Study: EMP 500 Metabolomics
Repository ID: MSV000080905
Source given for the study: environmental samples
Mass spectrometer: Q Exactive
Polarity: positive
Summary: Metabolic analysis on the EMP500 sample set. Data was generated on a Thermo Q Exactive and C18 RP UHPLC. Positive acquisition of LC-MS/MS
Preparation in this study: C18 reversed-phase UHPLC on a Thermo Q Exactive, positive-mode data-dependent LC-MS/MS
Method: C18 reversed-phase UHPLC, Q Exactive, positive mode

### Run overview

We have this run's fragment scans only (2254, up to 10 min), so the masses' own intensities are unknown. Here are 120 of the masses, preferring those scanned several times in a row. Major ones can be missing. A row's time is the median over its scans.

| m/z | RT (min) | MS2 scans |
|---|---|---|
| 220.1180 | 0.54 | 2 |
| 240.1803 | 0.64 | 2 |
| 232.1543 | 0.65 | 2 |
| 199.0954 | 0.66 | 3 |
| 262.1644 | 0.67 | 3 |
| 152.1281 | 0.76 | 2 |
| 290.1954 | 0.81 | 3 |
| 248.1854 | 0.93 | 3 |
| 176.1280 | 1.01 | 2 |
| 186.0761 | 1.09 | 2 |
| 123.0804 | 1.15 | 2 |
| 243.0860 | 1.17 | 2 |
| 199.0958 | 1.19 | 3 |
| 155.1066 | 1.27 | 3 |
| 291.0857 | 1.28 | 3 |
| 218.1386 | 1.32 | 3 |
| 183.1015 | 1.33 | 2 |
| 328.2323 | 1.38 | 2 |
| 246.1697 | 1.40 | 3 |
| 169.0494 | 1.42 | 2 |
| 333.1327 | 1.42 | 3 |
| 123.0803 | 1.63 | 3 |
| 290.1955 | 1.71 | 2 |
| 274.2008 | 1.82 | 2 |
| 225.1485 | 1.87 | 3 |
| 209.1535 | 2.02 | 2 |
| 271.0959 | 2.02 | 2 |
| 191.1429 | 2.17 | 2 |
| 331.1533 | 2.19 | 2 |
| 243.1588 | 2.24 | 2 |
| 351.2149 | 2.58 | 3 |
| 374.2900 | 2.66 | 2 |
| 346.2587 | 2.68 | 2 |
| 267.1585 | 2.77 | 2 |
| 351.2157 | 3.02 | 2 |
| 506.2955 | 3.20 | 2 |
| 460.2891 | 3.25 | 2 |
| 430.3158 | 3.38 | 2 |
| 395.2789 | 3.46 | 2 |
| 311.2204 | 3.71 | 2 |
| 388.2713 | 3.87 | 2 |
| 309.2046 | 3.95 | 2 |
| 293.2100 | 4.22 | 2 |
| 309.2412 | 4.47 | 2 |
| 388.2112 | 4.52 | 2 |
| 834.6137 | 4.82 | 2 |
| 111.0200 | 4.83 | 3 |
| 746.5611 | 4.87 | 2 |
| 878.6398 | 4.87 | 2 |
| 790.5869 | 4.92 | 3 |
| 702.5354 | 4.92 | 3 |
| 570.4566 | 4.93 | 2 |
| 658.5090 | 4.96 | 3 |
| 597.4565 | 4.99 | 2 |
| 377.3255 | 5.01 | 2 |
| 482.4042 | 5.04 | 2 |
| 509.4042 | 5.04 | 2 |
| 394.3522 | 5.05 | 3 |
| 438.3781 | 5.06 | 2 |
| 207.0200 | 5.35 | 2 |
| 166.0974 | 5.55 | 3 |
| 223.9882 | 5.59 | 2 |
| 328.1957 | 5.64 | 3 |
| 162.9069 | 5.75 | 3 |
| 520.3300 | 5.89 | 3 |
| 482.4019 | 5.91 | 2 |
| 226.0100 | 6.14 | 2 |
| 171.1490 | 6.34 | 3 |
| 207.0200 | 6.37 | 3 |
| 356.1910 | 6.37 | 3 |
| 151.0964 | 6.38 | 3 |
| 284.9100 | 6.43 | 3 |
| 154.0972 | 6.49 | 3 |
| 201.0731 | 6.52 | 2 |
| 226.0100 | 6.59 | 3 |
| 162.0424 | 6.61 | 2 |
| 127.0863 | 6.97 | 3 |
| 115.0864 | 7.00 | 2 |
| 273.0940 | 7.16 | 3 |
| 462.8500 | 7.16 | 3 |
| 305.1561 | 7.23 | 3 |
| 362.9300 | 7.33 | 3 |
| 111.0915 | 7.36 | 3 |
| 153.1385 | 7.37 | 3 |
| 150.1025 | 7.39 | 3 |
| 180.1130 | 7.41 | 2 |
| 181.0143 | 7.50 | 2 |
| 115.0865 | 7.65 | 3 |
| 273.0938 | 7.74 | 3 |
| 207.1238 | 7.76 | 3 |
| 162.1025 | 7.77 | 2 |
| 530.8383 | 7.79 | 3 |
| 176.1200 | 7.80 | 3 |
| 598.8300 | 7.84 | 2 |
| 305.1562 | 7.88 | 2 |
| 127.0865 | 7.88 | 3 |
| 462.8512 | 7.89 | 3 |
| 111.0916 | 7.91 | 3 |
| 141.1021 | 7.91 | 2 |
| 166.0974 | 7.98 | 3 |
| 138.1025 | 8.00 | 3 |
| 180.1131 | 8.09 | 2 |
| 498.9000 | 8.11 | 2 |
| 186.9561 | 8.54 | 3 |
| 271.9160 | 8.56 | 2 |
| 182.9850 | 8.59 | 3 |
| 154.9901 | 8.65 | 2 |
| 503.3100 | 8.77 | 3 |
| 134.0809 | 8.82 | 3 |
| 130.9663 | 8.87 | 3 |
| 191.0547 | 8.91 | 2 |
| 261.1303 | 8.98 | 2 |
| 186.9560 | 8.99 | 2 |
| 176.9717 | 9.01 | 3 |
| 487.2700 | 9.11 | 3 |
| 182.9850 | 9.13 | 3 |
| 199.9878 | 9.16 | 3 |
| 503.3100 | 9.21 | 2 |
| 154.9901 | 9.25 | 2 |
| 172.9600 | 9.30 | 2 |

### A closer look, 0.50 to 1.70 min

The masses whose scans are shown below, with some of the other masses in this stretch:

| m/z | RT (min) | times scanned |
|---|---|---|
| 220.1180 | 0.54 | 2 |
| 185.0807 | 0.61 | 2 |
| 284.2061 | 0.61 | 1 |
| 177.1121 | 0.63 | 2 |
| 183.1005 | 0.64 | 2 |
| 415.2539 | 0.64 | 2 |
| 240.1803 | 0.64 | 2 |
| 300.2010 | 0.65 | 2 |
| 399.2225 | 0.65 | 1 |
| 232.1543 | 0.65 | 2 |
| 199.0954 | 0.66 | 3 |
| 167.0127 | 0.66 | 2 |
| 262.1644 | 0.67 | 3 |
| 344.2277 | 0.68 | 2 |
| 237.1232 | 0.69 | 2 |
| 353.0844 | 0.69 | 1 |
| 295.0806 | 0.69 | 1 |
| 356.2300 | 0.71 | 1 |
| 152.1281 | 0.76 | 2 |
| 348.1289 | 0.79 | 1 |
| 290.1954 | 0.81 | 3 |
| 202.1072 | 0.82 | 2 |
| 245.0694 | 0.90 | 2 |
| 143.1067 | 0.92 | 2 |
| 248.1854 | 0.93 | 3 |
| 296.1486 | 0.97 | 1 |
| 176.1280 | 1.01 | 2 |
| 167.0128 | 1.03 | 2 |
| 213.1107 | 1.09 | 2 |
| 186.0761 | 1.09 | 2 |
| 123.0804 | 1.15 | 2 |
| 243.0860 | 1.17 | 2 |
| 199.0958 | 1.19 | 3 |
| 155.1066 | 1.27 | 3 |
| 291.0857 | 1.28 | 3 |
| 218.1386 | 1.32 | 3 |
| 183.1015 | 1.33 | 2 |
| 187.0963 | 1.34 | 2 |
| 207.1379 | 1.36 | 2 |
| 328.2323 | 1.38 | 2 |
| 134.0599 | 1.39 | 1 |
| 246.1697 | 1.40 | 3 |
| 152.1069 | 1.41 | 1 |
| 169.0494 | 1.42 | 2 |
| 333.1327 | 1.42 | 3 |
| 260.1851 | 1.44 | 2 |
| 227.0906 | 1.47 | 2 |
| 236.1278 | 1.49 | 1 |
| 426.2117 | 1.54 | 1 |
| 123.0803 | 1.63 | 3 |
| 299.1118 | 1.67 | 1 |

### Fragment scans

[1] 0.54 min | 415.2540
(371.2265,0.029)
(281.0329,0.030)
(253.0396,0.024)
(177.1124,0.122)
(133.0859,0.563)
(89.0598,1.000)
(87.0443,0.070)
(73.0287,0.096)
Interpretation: Tentative: Nonaethylene glycol (C18H38O10, [M+H]+), OCCOCCOCCOCCOCCOCCOCCOCCOCCO, or a close isomer.
Peaks:
- 87.0443: C4H7O2+
- 89.0598: C4H9O2+
- 133.0859: C6H13O3+
- 177.1124: C8H17O4+
- 371.2265: C16H35O9+ loss of C2H4O

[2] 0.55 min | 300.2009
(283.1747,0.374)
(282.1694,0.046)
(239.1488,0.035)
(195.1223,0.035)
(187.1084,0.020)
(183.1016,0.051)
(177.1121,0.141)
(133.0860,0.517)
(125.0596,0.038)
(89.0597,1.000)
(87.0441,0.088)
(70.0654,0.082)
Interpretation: [M+NH4]+ of C12H26O7: Hexaethylene glycol, OCCOCCOCCOCCOCCOCCO. Estimated probability 0.93.
Peaks:
- 87.0441: C4H7O2+
- 89.0597: C4H9O2+ (*CCOCCO)
- 133.0860: C6H13O3+ (*CCOCCOCCO)
- 183.1016: C10H15O3+
- 283.1747: C12H27O7+ loss of NH3
Chance of each structure for C12H26O7 [M+NH4]+:
- Hexaethylene glycol, OCCOCCOCCOCCOCCOCCO: 0.93
- none of these: 0.07

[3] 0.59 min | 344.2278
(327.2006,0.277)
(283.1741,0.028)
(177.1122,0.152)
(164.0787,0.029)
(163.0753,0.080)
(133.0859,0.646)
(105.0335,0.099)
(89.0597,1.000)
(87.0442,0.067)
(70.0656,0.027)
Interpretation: [M+NH4]+ of C14H30O8: heptaethylene glycol, OCCOCCOCCOCCOCCOCCOCCO. Estimated probability 0.95.
Peaks:
- 87.0442: C4H7O2+
- 89.0597: C4H9O2+ (*CCOCCO)
- 105.0335: C7H5O+
- 133.0859: C6H13O3+ (*CCOCCOCCO)
- 163.0753: C10H11O2+
- 177.1122: C8H17O4+ (*CCOCCOCCOCCO)
- 327.2006: C14H31O8+ loss of NH3
Chance of each structure for C14H30O8 [M+NH4]+:
- heptaethylene glycol, OCCOCCOCCOCCOCCOCCOCCO: 0.95
- none of these: 0.05

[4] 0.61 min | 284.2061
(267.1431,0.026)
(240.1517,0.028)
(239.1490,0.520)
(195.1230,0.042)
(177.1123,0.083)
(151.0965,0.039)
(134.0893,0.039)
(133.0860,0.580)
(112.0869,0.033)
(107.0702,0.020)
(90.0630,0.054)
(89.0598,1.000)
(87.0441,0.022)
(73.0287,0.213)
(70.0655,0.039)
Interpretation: Likely formula C12H26O6 ([M+NH4]+, ion C12H30NO6+). Estimated probability 0.92.
Peaks:
- 73.0287: C3H5O2+
- 89.0598: C4H9O2+
- 133.0860: C6H13O3+
- 195.1230: C8H19O5+ loss of C4H11NO
- 239.1490: C10H23O6+ loss of C2H7N
Chance of each structure for C12H26O6 [M+NH4]+:
- 3,6,9,12,15-Pentaoxaheptadecan-1-ol, CCOCCOCCOCCOCCOCCO: 0.54
- none of these: 0.46

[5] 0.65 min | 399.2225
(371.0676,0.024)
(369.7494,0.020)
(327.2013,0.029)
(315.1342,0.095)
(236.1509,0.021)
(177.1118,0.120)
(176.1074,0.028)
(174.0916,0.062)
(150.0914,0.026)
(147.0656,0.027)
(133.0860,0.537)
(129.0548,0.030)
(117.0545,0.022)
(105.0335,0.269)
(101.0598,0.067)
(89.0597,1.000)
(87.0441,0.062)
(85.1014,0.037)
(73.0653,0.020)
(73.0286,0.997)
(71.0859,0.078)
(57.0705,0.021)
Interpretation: Likely formula C17H34O10 ([M+H]+, ion C17H35O10+). Estimated probability 0.91.
Peaks:
- 71.0859: C5H11+
- 73.0286: C3H5O2+
- 87.0441: C4H7O2+
- 89.0597: C4H9O2+
- 101.0598: C5H9O2+
- 105.0335: C7H5O+
- 133.0860: C6H13O3+
- 177.1118: C8H17O4+
Chance of each structure for C17H34O10 [M+H]+:
- O=COCCOCCOCCOCCOCCOCCOCCOCCO (in silico): 0.17
- O=C(O)CCOCCOCCOCCOCCOCCOCCOCCO: 0.15
- none of these: 0.68

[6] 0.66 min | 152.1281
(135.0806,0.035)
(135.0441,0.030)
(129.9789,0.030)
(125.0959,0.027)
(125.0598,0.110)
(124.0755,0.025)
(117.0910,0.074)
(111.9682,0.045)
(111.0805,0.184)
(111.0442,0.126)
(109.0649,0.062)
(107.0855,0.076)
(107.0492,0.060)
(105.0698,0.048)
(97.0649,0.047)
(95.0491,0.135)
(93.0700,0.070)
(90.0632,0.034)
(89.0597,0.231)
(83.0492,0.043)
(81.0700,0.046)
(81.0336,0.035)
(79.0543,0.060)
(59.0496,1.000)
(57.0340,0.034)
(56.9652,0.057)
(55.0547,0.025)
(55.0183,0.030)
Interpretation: Likely formula C6H14O3 ([M+NH4]+, ion C6H18NO3+). Estimated probability 0.98.
Peaks:
- 59.0496: C3H7O+
- 81.0700: C6H9+
- 83.0492: C5H7O+
- 89.0597: C4H9O2+
- 117.0910: C6H13O2+ loss of H2O + NH3

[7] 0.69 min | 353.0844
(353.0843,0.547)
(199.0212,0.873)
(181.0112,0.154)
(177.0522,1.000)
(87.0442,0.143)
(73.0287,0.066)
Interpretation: The ion is C14H18NaO9+. Estimated probability 0.97.
Peaks:
- 73.0287: C3H5O2+
- 87.0442: C4H7O2+
- 177.0522: C8H10NaO3+
- 181.0112: C6H6NaO5+
- 199.0212: C6H8NaO6+
- 353.0843: precursor
Chance of each structure for C14H18O9 [M+Na]+:
- CCc1cc(O)c(OC2OC(C(=O)O)C(O)C(O)C2O)c(O)c1: 0.13
- none of these: 0.87

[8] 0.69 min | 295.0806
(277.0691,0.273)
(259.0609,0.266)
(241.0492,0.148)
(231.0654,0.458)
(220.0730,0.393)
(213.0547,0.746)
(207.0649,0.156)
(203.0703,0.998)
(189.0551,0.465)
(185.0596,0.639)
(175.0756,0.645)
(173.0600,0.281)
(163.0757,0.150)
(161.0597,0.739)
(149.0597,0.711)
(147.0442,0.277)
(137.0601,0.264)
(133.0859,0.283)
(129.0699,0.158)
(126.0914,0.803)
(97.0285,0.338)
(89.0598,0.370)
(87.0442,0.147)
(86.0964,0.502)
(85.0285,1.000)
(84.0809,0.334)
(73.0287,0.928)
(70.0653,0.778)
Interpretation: Neutral losses: H2O to 277.0691, 3 H2O to 241.0492, CH2O2 + H2O to 231.0654. Low-mass fragments fit 133.0859 C6H13O3+, 129.0699 C10H9+, 97.0285 C5H5O2+, 89.0598 C4H9O2+, 87.0442 C4H7O2+, 86.0964 C5H12N+, 85.0285 C4H5O2+, 84.0809 C5H10N+, 73.0287 C3H5O2+, 70.0653 C4H8N+. Often a marker: 133.0859 (polyethylene glycol unit), 89.0598 (polyethylene glycol unit), 86.0964 (leucine or isoleucine immonium); isomers are possible. No formula scored well. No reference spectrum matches.

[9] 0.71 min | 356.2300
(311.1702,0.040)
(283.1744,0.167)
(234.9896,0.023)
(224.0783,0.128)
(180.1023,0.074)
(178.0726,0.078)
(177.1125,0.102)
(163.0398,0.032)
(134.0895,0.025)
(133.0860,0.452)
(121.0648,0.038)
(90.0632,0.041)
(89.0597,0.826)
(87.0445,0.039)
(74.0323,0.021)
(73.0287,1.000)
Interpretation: Likely formula C15H30O8 ([M+NH4]+, ion C15H34NO8+). Estimated probability 0.96.
Peaks:
- 73.0287: C3H5O2+
- 89.0597: C4H9O2+
- 133.0860: C6H13O3+
- 177.1125: C8H17O4+
- 180.1023: C10H14NO2+
- 283.1744: C12H27O7+ loss of C3H7NO
- 311.1702: C13H27O8+ loss of C2H7N
Chance of each structure for C15H30O8 [M+NH4]+:
- CCOC(=O)CCOCCOCCOCCOCCOCCO: 0.18
- O=CCCOCCOCCOCCOCCOCCOCCO (in silico): 0.13
- OCCOCCOCCOCCOCCOCCOCC1CO1: 0.06
- none of these: 0.63

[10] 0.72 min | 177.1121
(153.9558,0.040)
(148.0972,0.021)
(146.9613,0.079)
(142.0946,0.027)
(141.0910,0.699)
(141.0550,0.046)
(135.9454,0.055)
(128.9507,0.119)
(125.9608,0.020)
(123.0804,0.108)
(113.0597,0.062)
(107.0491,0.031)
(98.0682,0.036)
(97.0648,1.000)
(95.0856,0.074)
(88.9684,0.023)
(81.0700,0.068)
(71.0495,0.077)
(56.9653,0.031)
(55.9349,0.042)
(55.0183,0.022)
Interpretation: Likely formula C8H16O4 ([M+H]+, ion C8H17O4+). Estimated probability 0.94.
Peaks:
- 71.0495: C4H7O+
- 81.0700: C6H9+
- 95.0856: C7H11+
- 97.0648: C6H9O+
- 113.0597: C6H9O2+
- 123.0804: C8H11O+ loss of 3 H2O
- 141.0910: C8H13O2+ loss of 2 H2O
Chance of each structure for C8H16O4 [M+H]+:
- CC(O)C1(O)CCC(O)OC1C (in silico): 0.18
- 2,3-Dihydropyrenophorolic acid, CC(O)CCC(O)CCC(=O)O: 0.04
- none of these: 0.78

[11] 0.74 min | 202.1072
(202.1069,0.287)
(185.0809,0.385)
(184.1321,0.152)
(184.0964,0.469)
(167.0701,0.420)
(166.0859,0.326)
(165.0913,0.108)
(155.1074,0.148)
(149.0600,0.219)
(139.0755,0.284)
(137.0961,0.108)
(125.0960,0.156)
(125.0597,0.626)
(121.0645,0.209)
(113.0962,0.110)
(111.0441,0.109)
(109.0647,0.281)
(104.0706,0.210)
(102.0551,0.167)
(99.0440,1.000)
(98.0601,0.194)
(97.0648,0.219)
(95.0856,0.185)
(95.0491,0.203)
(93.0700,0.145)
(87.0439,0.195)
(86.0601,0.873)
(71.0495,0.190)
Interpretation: The ion is C9H16NO4+. Estimated probability 1.00.
Peaks:
- 71.0495: C4H7O+
- 86.0601: C4H8NO+
- 87.0439: C4H7O2+
- 93.0700: C7H9+
- 95.0491: C6H7O+
- 95.0856: C7H11+
- 97.0648: C6H9O+
- 98.0601: C5H8NO+
- 99.0440: C5H7O2+
- 102.0551: C4H8NO2+
- 104.0706: C4H10NO2+ loss of C5H6O2
- 109.0647: C7H9O+ loss of C2H7NO3
- 111.0441: C6H7O2+ loss of C3H9NO2
- 113.0962: C7H13O+ loss of C2H3NO3
- 121.0645: C8H9O+
- 125.0597: C7H9O2+ loss of C2H7NO2
- 125.0960: C8H13O+ loss of CH3NO3
- 139.0755: C8H11O2+ loss of CH5NO2
- 149.0600: C9H9O2+ loss of 2 H2O + NH3
- 166.0859: C9H12NO2+ loss of 2 H2O
- 167.0701: C9H11O3+ loss of H2O + NH3
- 184.0964: C9H14NO3+ loss of H2O
- 185.0809: C9H13O4+ loss of NH3
- 202.1069: precursor

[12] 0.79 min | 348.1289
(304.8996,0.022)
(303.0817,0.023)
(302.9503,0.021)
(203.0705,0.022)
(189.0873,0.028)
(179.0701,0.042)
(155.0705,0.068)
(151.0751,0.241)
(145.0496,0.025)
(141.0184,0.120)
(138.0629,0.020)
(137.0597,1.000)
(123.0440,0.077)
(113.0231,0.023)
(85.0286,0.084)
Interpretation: Likely formula C14H18O9 ([M+NH4]+, ion C14H22NO9+). Estimated probability 0.72.
Peaks:
- 85.0286: C4H5O2+
- 123.0440: C7H7O2+
- 137.0597: C8H9O2+
- 141.0184: C6H5O4+
- 151.0751: C9H11O2+
- 155.0705: C8H11O3+
- 179.0701: C10H11O3+

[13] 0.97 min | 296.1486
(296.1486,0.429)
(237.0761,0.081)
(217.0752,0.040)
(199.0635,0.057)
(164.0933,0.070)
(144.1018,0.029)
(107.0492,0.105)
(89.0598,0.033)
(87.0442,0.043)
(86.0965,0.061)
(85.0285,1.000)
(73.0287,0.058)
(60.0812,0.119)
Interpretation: The ion is C15H22NO5+. Estimated probability 1.00.
Peaks:
- 60.0812: C3H10N+
- 73.0287: C3H5O2+
- 85.0285: C4H5O2+
- 86.0965: C5H12N+
- 87.0442: C4H7O2+
- 107.0492: C7H7O+
- 237.0761: C12H13O5+ loss of C3H9N
- 296.1486: precursor
Chance of each structure for C15H21NO5 [M+H]+:
- 4-hydroxyphenylacetoylcarnitine, C[N+](C)(C)CC(CC(=O)[O-])OC(=O)Cc1ccc(O)cc1: 0.28
- C[N+](C)(C)CC(CC(=O)[O-])OC(=O)Cc1cccc(O)c1 (in silico): 0.03
- none of these: 0.69

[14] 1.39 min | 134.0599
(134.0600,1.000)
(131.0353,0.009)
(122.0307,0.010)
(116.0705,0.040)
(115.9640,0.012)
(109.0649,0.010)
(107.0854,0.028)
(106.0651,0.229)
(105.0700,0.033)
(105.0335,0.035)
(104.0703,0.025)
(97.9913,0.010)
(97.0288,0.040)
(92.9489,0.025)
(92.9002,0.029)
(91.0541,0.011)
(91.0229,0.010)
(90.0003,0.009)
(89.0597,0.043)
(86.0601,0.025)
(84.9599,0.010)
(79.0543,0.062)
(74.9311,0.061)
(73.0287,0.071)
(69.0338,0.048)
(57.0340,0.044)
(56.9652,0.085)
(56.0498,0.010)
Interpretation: The ion is C8H8NO+.

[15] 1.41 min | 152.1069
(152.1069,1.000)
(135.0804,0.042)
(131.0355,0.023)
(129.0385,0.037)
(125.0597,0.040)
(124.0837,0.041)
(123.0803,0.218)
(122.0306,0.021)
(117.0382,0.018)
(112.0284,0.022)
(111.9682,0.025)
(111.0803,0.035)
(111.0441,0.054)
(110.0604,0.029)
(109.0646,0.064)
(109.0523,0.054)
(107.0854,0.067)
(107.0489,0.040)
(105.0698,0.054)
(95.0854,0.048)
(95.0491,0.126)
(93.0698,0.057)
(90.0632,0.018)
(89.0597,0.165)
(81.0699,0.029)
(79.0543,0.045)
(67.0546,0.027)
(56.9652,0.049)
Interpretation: Likely formula C9H13NO ([M+H]+, ion C9H14NO+). Estimated probability 0.93.
Peaks:
- 67.0546: C5H7+ loss of C4H7NO
- 79.0543: C6H7+ loss of C3H7NO
- 81.0699: C6H9+ loss of C3H5NO
- 93.0698: C7H9+ loss of C2H5NO
- 95.0491: C6H7O+ loss of C3H7N
- 95.0854: C7H11+ loss of C2H3NO
- 105.0698: C8H9+ loss of CH5NO
- 107.0489: C7H7O+ loss of C2H7N
- 107.0854: C8H11+ loss of CH3NO
- 109.0523: C6H7NO+•
- 109.0646: C7H9O+ loss of C2H5N
- 110.0604: C6H8NO+ loss of C3H6
- 111.0803: C7H11O+ loss of C2H3N
- 123.0803: C8H11O+ loss of CH3N
- 135.0804: C9H11O+ loss of NH3
- 152.1069: precursor

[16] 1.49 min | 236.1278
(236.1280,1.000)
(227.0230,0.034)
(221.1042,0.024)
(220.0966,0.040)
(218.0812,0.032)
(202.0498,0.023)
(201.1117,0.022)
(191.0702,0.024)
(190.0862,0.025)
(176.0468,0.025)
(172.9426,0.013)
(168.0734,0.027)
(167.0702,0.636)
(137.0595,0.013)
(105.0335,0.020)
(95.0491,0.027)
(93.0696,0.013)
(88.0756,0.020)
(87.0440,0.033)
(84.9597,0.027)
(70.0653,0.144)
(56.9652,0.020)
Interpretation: The ion is C13H18NO3+. Estimated probability 0.98.
Peaks:
- 70.0653: C4H8N+
- 87.0440: C4H7O2+
- 95.0491: C6H7O+
- 167.0702: C9H11O3+ loss of C4H7N
- 220.0966: C12H14NO3+ loss of CH4
- 236.1280: precursor

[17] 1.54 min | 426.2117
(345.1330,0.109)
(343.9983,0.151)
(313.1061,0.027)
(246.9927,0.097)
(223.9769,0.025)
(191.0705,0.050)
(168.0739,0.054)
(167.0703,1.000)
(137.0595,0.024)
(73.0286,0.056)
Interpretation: Likely formula C21H28O8 ([M+NH4]+, ion C21H32NO8+). Estimated probability 0.92.
Peaks:
- 73.0286: C3H5O2+
- 167.0703: C9H11O3+
- 191.0705: C11H11O3+
- 345.1330: C19H21O6+

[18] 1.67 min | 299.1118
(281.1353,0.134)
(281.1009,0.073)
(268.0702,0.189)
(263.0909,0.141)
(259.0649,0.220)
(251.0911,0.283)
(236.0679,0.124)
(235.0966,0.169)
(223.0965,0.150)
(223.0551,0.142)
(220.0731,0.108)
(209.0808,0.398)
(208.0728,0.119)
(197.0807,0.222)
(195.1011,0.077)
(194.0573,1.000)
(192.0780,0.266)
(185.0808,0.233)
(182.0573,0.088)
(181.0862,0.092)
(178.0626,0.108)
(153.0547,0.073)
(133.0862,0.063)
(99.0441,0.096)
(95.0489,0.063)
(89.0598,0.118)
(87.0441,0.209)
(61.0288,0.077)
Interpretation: The ion is C14H19O7+. Estimated probability 0.98.
Peaks:
- 61.0288: C2H5O2+
- 87.0441: C4H7O2+
- 89.0598: C4H9O2+
- 95.0489: C6H7O+
- 99.0441: C5H7O2+
- 133.0862: C6H13O3+
- 153.0547: C8H9O3+
- 178.0626: C10H10O3+•
- 181.0862: C10H13O3+
- 185.0808: C9H13O4+
- 192.0780: C11H12O3+•
- 194.0573: C10H10O4+•
- 195.1011: C11H15O3+
- 197.0807: C10H13O4+
- 208.0728: C11H12O4+•
- 209.0808: C11H13O4+ loss of C3H6O3
- 220.0731: C12H12O4+•
- 223.0965: C12H15O4+ loss of C2H4O3
- 235.0966: C13H15O4+ loss of CH2O2 + H2O
- 236.0679: C12H12O5+•
- 251.0911: C13H15O5+ loss of CH4O2
- 263.0909: C14H15O5+ loss of 2 H2O
- 281.1009: C14H17O6+ loss of H2O

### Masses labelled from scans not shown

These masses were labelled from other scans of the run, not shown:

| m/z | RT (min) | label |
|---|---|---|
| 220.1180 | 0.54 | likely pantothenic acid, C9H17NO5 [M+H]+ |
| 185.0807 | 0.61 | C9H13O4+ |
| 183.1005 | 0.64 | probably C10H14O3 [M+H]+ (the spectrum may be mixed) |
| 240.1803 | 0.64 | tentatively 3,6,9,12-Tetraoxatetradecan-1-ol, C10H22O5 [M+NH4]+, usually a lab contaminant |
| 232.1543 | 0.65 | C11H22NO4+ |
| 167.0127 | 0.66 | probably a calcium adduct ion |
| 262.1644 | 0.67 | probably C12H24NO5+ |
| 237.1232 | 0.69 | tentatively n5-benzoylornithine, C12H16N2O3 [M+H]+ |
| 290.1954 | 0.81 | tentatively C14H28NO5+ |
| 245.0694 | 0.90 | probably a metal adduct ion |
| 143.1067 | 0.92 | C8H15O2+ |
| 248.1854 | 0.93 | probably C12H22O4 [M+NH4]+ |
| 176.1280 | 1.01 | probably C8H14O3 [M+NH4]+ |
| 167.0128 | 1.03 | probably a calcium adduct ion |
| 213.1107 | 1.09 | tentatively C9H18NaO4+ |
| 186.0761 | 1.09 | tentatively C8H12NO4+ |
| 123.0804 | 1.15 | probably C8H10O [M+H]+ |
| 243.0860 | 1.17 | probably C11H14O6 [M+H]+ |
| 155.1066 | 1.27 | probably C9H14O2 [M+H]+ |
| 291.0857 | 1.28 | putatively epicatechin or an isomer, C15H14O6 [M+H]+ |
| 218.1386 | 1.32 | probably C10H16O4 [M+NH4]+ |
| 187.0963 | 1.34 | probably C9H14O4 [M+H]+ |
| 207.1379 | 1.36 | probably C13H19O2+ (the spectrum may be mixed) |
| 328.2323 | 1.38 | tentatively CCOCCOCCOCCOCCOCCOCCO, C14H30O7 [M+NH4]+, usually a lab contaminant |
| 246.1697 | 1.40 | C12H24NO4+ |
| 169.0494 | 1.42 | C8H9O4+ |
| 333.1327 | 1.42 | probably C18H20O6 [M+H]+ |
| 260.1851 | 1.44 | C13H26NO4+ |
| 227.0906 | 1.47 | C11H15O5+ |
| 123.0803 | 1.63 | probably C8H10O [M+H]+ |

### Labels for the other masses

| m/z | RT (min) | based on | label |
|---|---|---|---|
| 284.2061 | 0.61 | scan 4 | probably C12H26O6 [M+NH4]+ |
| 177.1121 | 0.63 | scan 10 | probably C8H16O4 [M+H]+ |
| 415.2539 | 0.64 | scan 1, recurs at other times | tentatively Nonaethylene glycol or an isomer, C18H38O10 [M+H]+, usually a lab contaminant (perhaps background, or a peak's tail) |
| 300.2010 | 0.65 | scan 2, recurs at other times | Hexaethylene glycol, C12H26O7 [M+NH4]+, usually a lab contaminant (perhaps background, or a peak's tail) |
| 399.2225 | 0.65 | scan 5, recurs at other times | probably C17H34O10 [M+H]+ (perhaps background, or a peak's tail) |
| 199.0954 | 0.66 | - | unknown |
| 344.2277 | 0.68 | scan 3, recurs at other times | heptaethylene glycol, C14H30O8 [M+NH4]+, usually a lab contaminant (perhaps background, or a peak's tail) |
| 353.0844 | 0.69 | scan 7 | C14H18NaO9+ |
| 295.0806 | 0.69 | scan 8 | unknown |
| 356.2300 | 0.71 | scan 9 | probably C15H30O8 [M+NH4]+ |
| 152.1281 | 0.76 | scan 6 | probably C6H14O3 [M+NH4]+ |
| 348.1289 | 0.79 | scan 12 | probably C14H18O9 [M+NH4]+ |
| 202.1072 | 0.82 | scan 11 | C9H16NO4+ |
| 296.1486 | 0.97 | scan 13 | C15H22NO5+ |
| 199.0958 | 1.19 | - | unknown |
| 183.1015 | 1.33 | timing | probably [M+H-H2O]+ of the molecule that gives 218.1386 (C10H16O4) |
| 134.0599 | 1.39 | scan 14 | probably C8H8NO+ |
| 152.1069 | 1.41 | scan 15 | probably C9H13NO [M+H]+ |
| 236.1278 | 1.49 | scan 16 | C13H18NO3+ |
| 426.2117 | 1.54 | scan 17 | probably C21H28O8 [M+NH4]+ |
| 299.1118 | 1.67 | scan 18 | C14H19O7+ |

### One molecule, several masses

- At 1.32 min, 2 masses probably come from one molecule, C10H16O4: 218.1386 [M+NH4]+ and 183.1015 [M+H-H2O]+.